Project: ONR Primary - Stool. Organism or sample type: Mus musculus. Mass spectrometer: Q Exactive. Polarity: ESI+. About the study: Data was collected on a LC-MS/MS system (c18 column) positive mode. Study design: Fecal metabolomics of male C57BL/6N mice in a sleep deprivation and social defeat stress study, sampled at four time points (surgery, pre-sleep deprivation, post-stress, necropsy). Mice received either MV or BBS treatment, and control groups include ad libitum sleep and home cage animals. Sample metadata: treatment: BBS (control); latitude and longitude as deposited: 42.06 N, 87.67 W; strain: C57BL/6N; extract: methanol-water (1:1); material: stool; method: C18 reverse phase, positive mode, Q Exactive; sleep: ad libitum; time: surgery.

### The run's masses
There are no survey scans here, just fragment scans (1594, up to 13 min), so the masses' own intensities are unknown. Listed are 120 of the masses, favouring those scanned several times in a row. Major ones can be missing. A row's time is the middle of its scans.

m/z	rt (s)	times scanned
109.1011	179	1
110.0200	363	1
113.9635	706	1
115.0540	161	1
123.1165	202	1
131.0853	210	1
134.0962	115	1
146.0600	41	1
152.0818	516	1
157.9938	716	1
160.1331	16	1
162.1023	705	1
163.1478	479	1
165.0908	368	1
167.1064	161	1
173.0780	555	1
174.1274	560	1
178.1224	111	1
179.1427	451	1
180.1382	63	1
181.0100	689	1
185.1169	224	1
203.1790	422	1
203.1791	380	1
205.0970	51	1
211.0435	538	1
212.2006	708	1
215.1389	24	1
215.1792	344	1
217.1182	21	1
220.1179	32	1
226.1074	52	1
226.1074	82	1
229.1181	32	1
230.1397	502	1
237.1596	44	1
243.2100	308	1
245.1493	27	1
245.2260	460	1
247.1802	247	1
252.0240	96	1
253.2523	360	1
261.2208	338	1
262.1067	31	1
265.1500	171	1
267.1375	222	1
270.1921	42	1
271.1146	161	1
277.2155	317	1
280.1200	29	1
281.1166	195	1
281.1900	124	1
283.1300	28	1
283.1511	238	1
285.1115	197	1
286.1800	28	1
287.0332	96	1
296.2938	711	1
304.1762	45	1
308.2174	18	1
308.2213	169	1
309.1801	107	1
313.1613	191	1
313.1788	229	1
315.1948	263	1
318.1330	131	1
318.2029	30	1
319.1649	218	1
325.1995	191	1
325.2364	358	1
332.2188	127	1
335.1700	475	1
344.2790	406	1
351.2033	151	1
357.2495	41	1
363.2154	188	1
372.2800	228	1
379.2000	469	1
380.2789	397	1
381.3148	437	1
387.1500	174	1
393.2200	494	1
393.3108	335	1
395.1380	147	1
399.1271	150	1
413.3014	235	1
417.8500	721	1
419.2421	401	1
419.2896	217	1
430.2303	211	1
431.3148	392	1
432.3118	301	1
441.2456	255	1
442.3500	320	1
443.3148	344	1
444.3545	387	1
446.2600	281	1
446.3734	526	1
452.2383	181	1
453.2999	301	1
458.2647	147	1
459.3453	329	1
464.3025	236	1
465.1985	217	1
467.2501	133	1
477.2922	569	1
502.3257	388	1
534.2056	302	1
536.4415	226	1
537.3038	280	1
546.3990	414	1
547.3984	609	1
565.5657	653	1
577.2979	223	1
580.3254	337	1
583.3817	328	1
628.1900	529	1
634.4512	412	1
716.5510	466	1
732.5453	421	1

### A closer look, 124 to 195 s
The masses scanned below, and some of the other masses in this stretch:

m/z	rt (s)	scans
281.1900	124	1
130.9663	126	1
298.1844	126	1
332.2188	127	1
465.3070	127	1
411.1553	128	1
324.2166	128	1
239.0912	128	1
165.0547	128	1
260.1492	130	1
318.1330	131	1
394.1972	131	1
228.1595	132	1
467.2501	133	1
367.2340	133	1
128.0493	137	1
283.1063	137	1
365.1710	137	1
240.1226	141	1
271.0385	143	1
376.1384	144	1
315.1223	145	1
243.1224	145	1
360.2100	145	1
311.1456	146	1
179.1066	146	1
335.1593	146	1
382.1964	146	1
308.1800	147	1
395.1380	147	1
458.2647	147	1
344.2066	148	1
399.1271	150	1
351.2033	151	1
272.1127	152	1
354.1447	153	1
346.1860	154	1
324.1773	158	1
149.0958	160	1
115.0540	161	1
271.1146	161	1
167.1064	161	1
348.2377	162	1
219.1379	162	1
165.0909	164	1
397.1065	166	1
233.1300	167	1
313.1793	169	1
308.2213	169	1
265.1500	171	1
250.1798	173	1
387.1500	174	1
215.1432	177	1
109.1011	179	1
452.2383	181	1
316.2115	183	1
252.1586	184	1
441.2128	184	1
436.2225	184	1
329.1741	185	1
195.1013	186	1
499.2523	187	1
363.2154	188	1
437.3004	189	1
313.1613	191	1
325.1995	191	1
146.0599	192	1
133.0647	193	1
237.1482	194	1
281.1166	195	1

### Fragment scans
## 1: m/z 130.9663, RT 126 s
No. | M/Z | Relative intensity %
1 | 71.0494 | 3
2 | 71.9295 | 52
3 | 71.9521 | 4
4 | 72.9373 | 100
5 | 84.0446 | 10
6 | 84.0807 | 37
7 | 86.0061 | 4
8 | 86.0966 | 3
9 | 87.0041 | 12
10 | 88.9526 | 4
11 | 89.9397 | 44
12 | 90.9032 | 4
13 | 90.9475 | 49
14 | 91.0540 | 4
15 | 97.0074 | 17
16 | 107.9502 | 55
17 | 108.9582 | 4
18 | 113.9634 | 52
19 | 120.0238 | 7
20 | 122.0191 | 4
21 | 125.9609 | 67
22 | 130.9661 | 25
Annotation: Likely iron adduct ion: FeC2H5NO2+.

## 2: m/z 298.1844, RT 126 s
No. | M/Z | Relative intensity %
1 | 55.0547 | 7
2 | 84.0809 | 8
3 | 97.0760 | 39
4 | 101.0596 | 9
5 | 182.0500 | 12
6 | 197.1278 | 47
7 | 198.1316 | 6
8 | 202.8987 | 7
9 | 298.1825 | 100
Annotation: Fragments with one fitting formula: 101.0596 C5H9O2+, 97.0760 C5H9N2+, 84.0809 C5H10N+, 55.0547 C4H7+. Often a marker: 84.0809 (lysine or pipecolate immonium); isomers are possible.

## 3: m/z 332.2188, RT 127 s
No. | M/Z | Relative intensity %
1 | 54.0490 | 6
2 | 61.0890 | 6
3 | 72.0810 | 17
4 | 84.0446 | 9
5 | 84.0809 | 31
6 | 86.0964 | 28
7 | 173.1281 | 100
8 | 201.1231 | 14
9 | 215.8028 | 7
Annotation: Likely formula C15H29N3O5 ([M+H]+, ion C15H30N3O5+). Likely class: Carboxylic acids and derivatives.
Peaks:
- 201.1231 C9H17N2O3+
- 173.1281 C8H17N2O2+
- 86.0964 C5H12N+
- 84.0809 C5H10N+
- 84.0446 C4H6NO+
- 72.0810 C4H10N+
Ranked candidates for C15H29N3O5 [M+H]+:
- Ser-Ile-Ile, CCC(C)C(NC(=O)C(NC(=O)C(N)CO)C(C)CC)C(=O)O 0.16
- Ser-Ile-Leu, CCC(C)C(NC(=O)C(N)CO)C(=O)NC(CC(C)C)C(=O)O 0.10
- Ser-Leu-Leu, CC(C)CC(NC(=O)C(CC(C)C)NC(=O)C(N)CO)C(=O)O 0.04
- Ser-Leu-Ile, CCC(C)C(NC(=O)C(CC(C)C)NC(=O)C(N)CO)C(=O)O 0.04
- not listed 0.66

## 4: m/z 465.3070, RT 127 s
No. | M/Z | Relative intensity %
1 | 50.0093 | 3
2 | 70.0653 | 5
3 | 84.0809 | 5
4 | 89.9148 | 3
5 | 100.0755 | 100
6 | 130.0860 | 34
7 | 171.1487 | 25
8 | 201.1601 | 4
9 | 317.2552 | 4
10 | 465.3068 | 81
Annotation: Likely formula C24H40N4O5 ([M+H]+, ion C24H41N4O5+). This scan alone may not settle the call.
Peaks:
- 465.3068 C24H41N4O5+ precursor
- 171.1487 C9H19N2O+
- 130.0860 C6H12NO2+
- 100.0755 C5H10NO+
- 84.0809 C5H10N+
- 70.0653 C4H8N+

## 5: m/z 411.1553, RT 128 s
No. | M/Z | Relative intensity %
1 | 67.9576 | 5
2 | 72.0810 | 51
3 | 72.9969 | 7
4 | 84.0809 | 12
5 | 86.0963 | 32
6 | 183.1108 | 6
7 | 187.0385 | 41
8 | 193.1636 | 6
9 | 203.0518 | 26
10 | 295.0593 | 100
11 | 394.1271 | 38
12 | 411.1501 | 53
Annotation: Candidate ion formulas, none certain: C17H28N2NaO6S+, score 0.29. Fragments with one fitting formula: 86.0963 C5H12N+, 84.0809 C5H10N+, 72.0810 C4H10N+. Often a marker: 86.0963 (leucine or isoleucine immonium); isomers are possible.

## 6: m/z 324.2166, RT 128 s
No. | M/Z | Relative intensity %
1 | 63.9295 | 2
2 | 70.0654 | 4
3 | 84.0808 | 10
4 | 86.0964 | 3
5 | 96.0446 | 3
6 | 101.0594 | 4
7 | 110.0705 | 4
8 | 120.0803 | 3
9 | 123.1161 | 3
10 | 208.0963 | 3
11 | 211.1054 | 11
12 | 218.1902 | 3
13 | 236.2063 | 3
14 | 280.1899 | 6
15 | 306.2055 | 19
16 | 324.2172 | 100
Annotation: Ion formula C18H30NO4+; adduct and structure open. This scan alone may not settle the call.
Peaks:
- 324.2172 C18H30NO4+ precursor
- 306.2055 C18H28NO3+
- 280.1899 C16H26NO3+
- 218.1902 C15H24N+
- 208.0963 C11H14NO3+
- 123.1161 C9H15+
- 120.0803 C8H10N+
- 101.0594 C5H9O2+
- 96.0446 C5H6NO+
- 86.0964 C5H12N+
- 84.0808 C5H10N+
- 70.0654 C4H8N+
Ranked candidates for C18H29NO4 [M+H]+:
- CCCCCC(O)C=CCN(C)CC(O)c1ccc(O)c(O)c1 0.11
- Cicloprolol, CC(C)NCC(O)COc1ccc(OCCOCC2CC2)cc1 0.06
- CC=CC(O)C(C(=O)N1CCCCC1C(=O)O)C1CCCCC1 0.04
- not listed 0.79

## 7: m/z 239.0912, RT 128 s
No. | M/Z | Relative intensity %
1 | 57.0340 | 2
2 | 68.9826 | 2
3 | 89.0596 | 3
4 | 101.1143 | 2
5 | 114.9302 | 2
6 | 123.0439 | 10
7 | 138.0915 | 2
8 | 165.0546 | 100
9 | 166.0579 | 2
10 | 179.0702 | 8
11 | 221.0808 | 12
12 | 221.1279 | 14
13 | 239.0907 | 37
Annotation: Likely formula C12H14O5 ([M+H]+, ion C12H15O5+). This scan alone may not settle the call.
Peaks:
- 239.0907 C12H15O5+ precursor
- 221.0808 C12H13O4+
- 179.0702 C10H11O3+
- 165.0546 C9H9O3+
- 123.0439 C7H7O2+

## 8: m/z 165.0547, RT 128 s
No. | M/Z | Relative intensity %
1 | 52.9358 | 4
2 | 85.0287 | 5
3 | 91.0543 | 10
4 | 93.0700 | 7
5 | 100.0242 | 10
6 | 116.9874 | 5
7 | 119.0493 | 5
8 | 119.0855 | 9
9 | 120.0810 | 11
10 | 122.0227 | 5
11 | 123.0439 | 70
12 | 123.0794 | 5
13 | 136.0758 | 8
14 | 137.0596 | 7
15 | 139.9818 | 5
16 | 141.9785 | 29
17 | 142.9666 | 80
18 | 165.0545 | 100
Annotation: Losses from the precursor: C2H2O to 123.0439, C2H2O3 to 91.0543. Fragments with one fitting formula: 123.0439 C7H7O2+, 93.0700 C7H9+, 91.0543 C7H7+, 85.0287 C4H5O2+.

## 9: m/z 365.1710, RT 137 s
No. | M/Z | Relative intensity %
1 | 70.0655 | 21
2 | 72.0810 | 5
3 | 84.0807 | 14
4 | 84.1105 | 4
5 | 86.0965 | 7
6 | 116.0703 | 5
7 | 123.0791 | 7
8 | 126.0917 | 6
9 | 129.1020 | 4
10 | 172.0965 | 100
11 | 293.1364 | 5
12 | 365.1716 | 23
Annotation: Fragments with one fitting formula: 172.0965 C8H14NO3+, 126.0917 C7H12NO+, 86.0965 C5H12N+, 84.0807 C5H10N+, 70.0655 C4H8N+. Often a marker: 70.0655 (proline immonium); isomers are possible.

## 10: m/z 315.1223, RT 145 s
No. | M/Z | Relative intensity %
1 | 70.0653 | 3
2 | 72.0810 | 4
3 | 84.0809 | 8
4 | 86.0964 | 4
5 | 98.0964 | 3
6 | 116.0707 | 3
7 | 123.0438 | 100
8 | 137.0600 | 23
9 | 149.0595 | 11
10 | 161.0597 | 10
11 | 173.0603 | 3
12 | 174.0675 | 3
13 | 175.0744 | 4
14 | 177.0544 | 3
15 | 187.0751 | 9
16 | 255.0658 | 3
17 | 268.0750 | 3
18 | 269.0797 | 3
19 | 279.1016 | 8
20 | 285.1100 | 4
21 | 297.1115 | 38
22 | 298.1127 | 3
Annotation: Likely formula C18H18O5 ([M+H]+, ion C18H19O5+).
Peaks:
- 297.1115 C18H17O4+
- 279.1016 C18H15O3+
- 187.0751 C12H11O2+
- 161.0597 C10H9O2+
- 149.0595 C9H9O2+
- 137.0600 C8H9O2+
- 123.0438 C7H7O2+

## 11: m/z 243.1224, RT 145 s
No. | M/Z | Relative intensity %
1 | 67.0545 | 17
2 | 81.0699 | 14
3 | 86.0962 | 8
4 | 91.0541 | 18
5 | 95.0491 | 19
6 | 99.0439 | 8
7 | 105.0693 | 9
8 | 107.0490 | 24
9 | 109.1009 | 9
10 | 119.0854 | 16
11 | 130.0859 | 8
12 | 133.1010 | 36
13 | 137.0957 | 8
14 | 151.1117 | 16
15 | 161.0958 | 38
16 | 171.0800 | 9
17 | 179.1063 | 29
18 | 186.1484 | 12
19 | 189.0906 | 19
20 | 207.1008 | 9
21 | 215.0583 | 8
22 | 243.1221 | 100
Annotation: Losses from the precursor: 2 H2O to 207.1008, 3 H2O to 189.0906, CH2O2 + H2O to 179.1063, C6H10O5 to 81.0699. Fragments with one fitting formula: 151.1117 C10H15O+, 137.0957 C9H13O+, 133.1010 C10H13+, 119.0854 C9H11+, 109.1009 C8H13+, 107.0490 C7H7O+, 105.0693 C8H9+, 99.0439 C5H7O2+, 95.0491 C6H7O+, 91.0541 C7H7+, 86.0962 C5H12N+, 81.0699 C6H9+, 67.0545 C5H7+. Often a marker: 91.0541 (benzyl or tropylium), 86.0962 (leucine or isoleucine immonium); isomers are possible.

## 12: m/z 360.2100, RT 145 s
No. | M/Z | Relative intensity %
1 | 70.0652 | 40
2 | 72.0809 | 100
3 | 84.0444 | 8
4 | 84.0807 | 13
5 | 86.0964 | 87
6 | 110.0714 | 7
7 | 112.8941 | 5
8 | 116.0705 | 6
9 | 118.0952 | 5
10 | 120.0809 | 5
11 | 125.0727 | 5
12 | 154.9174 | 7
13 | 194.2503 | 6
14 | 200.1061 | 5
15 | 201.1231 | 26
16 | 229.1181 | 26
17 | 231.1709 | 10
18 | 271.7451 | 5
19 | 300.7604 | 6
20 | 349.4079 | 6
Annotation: Candidate ion formulas, none certain: C20H30N3OS+, score 0.19. Fragments with one fitting formula: 120.0809 C8H10N+, 116.0705 C5H10NO2+, 86.0964 C5H12N+, 84.0807 C5H10N+, 84.0444 C4H6NO+, 72.0809 C4H10N+, 70.0652 C4H8N+. Often a marker: 86.0964 (leucine or isoleucine immonium), 70.0652 (proline immonium); isomers are possible.

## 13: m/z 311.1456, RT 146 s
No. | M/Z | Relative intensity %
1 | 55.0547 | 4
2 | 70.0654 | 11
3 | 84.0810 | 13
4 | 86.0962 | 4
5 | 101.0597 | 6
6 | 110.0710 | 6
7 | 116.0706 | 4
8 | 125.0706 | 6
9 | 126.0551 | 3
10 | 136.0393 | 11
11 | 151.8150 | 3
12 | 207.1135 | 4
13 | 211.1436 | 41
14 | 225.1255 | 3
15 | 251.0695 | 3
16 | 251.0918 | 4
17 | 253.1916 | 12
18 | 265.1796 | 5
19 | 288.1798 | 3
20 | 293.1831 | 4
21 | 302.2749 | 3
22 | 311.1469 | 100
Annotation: Fragments with one fitting formula: 116.0706 C5H10NO2+, 110.0710 C5H8N3+, 101.0597 C5H9O2+, 86.0962 C5H12N+, 84.0810 C5H10N+, 70.0654 C4H8N+, 55.0547 C4H7+. Often a marker: 110.0710 (histidine immonium), 84.0810 (lysine or pipecolate immonium), 70.0654 (proline immonium); isomers are possible.

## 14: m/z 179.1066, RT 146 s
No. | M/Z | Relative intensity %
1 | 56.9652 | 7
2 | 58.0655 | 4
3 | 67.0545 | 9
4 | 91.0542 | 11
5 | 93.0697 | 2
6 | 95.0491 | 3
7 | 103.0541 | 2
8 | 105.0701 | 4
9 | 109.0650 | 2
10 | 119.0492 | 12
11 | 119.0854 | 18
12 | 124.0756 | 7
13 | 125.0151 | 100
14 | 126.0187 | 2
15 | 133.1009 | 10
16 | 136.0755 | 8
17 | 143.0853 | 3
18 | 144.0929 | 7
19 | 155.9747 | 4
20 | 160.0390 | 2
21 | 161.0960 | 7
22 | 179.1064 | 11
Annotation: Likely formula C11H14O2 ([M+H]+, ion C11H15O2+).

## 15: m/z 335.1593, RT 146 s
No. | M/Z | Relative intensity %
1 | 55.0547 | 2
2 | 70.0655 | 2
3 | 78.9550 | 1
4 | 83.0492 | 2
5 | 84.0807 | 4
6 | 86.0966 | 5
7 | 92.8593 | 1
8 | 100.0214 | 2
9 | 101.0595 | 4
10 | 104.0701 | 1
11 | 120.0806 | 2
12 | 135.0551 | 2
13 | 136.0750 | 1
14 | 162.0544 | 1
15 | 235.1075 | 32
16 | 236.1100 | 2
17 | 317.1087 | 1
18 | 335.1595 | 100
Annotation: Tentative composition C17H23N2O5+. This scan alone may not settle the call.
Peaks:
- 335.1595 C17H23N2O5+ precursor
- 235.1075 C12H15N2O3+
- 135.0551 C7H7N2O+
- 120.0806 C8H10N+
- 104.0701 C4H10NO2+
- 101.0595 C5H9O2+
- 86.0966 C5H12N+
- 84.0807 C5H10N+
- 83.0492 C5H7O+
- 70.0655 C4H8N+
- 55.0547 C4H7+

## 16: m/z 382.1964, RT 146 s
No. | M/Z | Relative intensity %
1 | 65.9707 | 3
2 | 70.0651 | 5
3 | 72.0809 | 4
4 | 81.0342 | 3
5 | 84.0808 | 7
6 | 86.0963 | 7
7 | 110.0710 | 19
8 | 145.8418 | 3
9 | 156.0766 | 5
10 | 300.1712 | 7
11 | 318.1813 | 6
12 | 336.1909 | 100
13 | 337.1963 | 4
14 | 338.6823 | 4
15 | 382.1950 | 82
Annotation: Likely formula C18H27N3O6 ([M+H]+, ion C18H28N3O6+). This scan alone may not settle the call.
Peaks:
- 382.1950 C18H28N3O6+ precursor
- 336.1909 C17H26N3O4+
- 318.1813 C17H24N3O3+
- 300.1712 C17H22N3O2+
- 156.0766 C6H10N3O2+
- 110.0710 C5H8N3+
- 86.0963 C5H12N+
- 84.0808 C5H10N+
- 70.0651 C4H8N+

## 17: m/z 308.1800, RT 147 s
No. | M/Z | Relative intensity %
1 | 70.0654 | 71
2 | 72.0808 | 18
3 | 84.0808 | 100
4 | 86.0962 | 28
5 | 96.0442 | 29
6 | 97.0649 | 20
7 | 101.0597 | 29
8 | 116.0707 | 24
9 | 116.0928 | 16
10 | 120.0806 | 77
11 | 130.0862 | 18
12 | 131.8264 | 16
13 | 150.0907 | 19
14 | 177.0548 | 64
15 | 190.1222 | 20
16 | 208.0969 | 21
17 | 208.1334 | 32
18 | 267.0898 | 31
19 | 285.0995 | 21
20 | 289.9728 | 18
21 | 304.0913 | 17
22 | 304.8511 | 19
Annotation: Fragments with one fitting formula: 130.0862 C6H12NO2+, 120.0806 C8H10N+, 116.0707 C5H10NO2+, 101.0597 C5H9O2+, 97.0649 C6H9O+, 96.0442 C5H6NO+, 86.0962 C5H12N+, 84.0808 C5H10N+, 72.0808 C4H10N+, 70.0654 C4H8N+. Often a marker: 120.0806 (phenylalanine immonium), 86.0962 (leucine or isoleucine immonium), 84.0808 (lysine or pipecolate immonium); isomers are possible.

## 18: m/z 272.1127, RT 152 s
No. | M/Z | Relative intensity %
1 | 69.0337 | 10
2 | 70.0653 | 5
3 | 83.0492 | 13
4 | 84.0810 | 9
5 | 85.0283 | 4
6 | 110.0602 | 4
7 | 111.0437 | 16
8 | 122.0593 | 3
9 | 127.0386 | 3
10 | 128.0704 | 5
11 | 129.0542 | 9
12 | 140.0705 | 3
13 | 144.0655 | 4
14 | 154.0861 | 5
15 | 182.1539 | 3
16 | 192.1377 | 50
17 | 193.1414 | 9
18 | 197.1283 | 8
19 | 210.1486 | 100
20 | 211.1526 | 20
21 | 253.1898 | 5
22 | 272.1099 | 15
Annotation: Ion formula C12H18NO6+; adduct and structure open. This scan alone may not settle the call.

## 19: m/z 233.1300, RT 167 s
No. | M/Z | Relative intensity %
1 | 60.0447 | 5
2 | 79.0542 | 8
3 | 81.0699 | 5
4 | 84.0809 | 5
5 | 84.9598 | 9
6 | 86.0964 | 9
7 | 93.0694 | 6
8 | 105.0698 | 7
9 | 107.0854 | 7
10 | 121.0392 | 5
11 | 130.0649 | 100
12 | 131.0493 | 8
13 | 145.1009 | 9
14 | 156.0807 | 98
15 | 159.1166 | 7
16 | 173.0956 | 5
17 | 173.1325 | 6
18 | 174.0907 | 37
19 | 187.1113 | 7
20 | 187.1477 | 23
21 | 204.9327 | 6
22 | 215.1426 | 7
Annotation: Fragments with one fitting formula: 159.1166 C12H15+, 156.0807 C11H10N+, 145.1009 C11H13+, 130.0649 C9H8N+, 107.0854 C8H11+, 105.0698 C8H9+, 93.0694 C7H9+, 86.0964 C5H12N+, 84.0809 C5H10N+, 81.0699 C6H9+, 79.0542 C6H7+, 60.0447 C2H6NO+. Often a marker: 130.0649 (indole methylene); isomers are possible.

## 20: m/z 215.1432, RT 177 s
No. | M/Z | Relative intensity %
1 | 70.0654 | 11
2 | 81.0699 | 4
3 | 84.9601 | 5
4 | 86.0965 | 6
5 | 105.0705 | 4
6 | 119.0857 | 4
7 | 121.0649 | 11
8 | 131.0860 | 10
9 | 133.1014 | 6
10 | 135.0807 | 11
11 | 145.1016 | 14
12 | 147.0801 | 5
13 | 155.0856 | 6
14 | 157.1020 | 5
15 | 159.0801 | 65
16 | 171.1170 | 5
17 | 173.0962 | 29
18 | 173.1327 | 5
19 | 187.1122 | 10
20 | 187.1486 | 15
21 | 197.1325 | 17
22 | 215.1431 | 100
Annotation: Level 4: C15H19O+.
Peaks:
- 215.1431 C15H19O+ precursor
- 197.1325 C15H17+
- 187.1486 C14H19+
- 187.1122 C13H15O+
- 173.1327 C13H17+
- 173.0962 C12H13O+
- 171.1170 C13H15+
- 159.0801 C11H11O+
- 155.0856 C12H11+
- 147.0801 C10H11O+
- 145.1016 C11H13+
- 135.0807 C9H11O+
- 133.1014 C10H13+
- 131.0860 C10H11+
- 121.0649 C8H9O+
- 119.0857 C9H11+
- 105.0705 C8H9+
- 81.0699 C6H9+

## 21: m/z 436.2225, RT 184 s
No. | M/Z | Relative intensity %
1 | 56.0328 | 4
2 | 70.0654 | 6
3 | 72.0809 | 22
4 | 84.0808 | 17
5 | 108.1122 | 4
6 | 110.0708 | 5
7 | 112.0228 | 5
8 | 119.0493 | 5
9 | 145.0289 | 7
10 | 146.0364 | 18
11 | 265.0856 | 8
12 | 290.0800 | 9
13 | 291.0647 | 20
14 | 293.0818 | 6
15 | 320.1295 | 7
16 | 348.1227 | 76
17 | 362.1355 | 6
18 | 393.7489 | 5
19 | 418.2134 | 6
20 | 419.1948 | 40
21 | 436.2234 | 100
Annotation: Likely formula C25H29N3O4 ([M+H]+, ion C25H30N3O4+).
Peaks:
- 436.2234 C25H30N3O4+ precursor
- 419.1948 C25H27N2O4+
- 418.2134 C25H28N3O3+
- 348.1227 C21H18NO4+
- 293.0818 C18H13O4+
- 291.0647 C18H11O4+
- 290.0800 C18H12NO3+
- 265.0856 C17H13O3+
- 146.0364 C9H6O2+•
- 145.0289 C9H5O2+
- 119.0493 C8H7O+
- 110.0708 C5H8N3+
- 84.0808 C5H10N+
- 72.0809 C4H10N+
- 70.0654 C4H8N+
Ranked candidates for C25H29N3O4 [M+H]+:
- Cadabicine, O=C1C=Cc2ccc(O)c(c2)Oc2ccc(cc2)C=CC(=O)NCCCNCCCCN1 0.22
- O=C1C=Cc2ccc(cc2)Oc2cc(ccc2O)C=CC(=O)NCCCNCCCCN1 (in silico) 0.06
- not listed 0.72

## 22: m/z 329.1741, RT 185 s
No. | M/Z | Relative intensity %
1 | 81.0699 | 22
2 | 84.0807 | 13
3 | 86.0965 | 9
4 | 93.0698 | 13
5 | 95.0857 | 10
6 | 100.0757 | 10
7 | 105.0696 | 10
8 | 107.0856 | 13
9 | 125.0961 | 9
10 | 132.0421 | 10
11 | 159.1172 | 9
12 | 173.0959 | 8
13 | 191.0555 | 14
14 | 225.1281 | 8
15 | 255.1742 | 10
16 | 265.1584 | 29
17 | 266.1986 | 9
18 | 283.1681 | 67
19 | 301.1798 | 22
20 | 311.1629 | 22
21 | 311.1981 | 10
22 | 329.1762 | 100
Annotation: The ion is best explained as C20H25O4+.
Peaks:
- 329.1762 C20H25O4+ precursor
- 311.1629 C20H23O3+
- 301.1798 C19H25O3+
- 283.1681 C19H23O2+
- 265.1584 C19H21O+
- 255.1742 C18H23O+
- 225.1281 C16H17O+
- 173.0959 C12H13O+
- 159.1172 C12H15+
- 125.0961 C8H13O+
- 107.0856 C8H11+
- 105.0696 C8H9+
- 95.0857 C7H11+
- 93.0698 C7H9+
- 81.0699 C6H9+

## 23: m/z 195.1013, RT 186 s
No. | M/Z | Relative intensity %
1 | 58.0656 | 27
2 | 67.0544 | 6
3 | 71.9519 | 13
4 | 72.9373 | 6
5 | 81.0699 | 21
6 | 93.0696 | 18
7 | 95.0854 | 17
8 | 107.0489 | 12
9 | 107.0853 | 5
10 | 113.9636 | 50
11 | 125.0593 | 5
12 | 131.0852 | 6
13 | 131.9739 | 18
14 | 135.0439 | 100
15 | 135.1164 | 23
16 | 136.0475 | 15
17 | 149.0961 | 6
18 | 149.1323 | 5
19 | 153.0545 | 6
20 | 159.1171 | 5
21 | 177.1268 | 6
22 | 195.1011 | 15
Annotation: Ion formula C11H15O3+; adduct and structure open.
Peaks:
- 195.1011 C11H15O3+ precursor
- 153.0545 C8H9O3+
- 149.0961 C10H13O+
- 135.0439 C8H7O2+
- 131.0852 C10H11+
- 125.0593 C7H9O2+
- 107.0853 C8H11+
- 107.0489 C7H7O+
- 95.0854 C7H11+
- 93.0696 C7H9+
- 81.0699 C6H9+
- 67.0544 C5H7+

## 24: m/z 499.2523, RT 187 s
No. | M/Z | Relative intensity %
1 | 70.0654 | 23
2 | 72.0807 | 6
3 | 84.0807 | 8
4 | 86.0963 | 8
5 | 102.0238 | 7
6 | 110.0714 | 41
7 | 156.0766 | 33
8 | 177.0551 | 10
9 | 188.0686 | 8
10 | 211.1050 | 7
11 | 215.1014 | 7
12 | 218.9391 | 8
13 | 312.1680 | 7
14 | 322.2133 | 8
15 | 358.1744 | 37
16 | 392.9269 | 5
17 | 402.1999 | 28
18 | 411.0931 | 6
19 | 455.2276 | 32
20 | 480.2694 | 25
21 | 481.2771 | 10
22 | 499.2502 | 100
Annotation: Likely formula C24H36N4O6 ([M+Na]+, ion C24H36N4NaO6+).
Peaks:
- 499.2502 C24H36N4NaO6+ precursor
- 312.1680 C16H23N3NaO2+
- 215.1014 C9H15N2O4+
- 211.1050 C8H16N2NaO3+
- 188.0686 C9H11NNaO2+
- 177.0551 C10H9O3+
- 156.0766 C6H10N3O2+
- 110.0714 C5H8N3+
- 86.0963 C5H12N+
- 84.0807 C5H10N+
- 72.0807 C4H10N+
- 70.0654 C4H8N+
Ranked candidates for C24H36N4O6 [M+Na]+:
- CCC(C)C(N)C(=O)NC(C(=O)NC(Cc1ccccc1)C(=O)N1CCCC1C(=O)O)C(C)O (in silico) 0.10
- CCC(C)C(NC(=O)C(N)C(C)O)C(=O)NC(Cc1ccccc1)C(=O)N1CCCC1C(=O)O (in silico) 0.04
- not listed 0.86

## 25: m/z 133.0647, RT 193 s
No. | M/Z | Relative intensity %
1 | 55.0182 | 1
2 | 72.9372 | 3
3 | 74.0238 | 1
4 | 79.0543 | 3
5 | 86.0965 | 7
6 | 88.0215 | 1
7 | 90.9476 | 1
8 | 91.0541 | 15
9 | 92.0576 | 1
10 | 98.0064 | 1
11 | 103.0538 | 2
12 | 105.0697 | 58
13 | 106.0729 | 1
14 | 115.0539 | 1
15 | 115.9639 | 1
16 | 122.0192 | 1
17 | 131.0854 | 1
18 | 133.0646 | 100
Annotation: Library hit: cinnamaldehyde; C9H8O; [M+H]+; O=CC=Cc1ccccc1.
Peaks:
- 133.0646 C9H9O+ precursor
- 115.0539 C9H7+
- 105.0697 C8H9+
- 103.0538 C8H7+
- 91.0541 C7H7+
- 79.0543 C6H7+
- 55.0182 C3H3O+

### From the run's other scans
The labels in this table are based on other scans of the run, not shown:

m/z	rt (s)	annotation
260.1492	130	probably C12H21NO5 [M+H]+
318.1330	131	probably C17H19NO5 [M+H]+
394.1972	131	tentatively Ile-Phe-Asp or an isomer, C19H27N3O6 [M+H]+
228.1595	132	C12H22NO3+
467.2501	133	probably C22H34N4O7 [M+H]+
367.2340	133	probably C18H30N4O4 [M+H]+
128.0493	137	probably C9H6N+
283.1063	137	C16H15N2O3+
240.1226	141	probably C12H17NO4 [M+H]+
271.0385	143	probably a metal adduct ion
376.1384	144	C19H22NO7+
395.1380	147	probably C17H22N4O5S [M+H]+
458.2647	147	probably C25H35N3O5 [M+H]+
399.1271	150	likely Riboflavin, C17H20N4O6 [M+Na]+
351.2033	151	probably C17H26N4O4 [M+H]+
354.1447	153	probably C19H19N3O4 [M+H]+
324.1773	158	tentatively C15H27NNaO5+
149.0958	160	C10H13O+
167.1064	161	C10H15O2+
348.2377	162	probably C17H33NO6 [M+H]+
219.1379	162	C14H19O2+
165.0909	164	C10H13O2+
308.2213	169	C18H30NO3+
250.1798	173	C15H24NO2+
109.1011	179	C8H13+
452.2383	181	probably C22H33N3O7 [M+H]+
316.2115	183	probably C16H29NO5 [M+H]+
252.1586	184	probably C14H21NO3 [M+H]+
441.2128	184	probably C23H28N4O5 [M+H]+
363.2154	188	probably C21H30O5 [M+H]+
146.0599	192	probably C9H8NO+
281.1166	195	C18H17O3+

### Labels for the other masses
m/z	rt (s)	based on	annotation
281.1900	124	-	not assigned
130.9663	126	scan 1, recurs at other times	probably an iron adduct ion (perhaps background, or a peak's tail)
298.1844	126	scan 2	not assigned
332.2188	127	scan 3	probably C15H29N3O5 [M+H]+
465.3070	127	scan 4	probably C24H40N4O5 [M+H]+
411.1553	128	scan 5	not assigned
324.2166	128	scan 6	probably C18H30NO4+
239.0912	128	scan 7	probably C12H14O5 [M+H]+
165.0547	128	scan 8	not assigned
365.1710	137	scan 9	not assigned
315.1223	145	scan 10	probably C18H18O5 [M+H]+
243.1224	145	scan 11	not assigned
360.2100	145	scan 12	not assigned
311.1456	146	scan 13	not assigned
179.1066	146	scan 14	probably C11H14O2 [M+H]+
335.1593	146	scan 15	tentatively C17H23N2O5+
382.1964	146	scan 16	probably C18H27N3O6 [M+H]+
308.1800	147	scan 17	not assigned
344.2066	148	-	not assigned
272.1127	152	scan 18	probably C12H18NO6+
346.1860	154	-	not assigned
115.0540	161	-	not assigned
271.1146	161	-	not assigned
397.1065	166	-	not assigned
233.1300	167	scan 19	not assigned
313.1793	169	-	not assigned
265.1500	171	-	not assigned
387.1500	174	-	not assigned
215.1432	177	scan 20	C15H19O+
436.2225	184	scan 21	probably C25H29N3O4 [M+H]+
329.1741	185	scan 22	C20H25O4+
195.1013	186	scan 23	C11H15O3+
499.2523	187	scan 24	probably C24H36N4O6 [M+Na]+
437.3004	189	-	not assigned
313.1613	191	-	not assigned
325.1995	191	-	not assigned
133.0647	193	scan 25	putatively cinnamaldehyde, C9H8O [M+H]+
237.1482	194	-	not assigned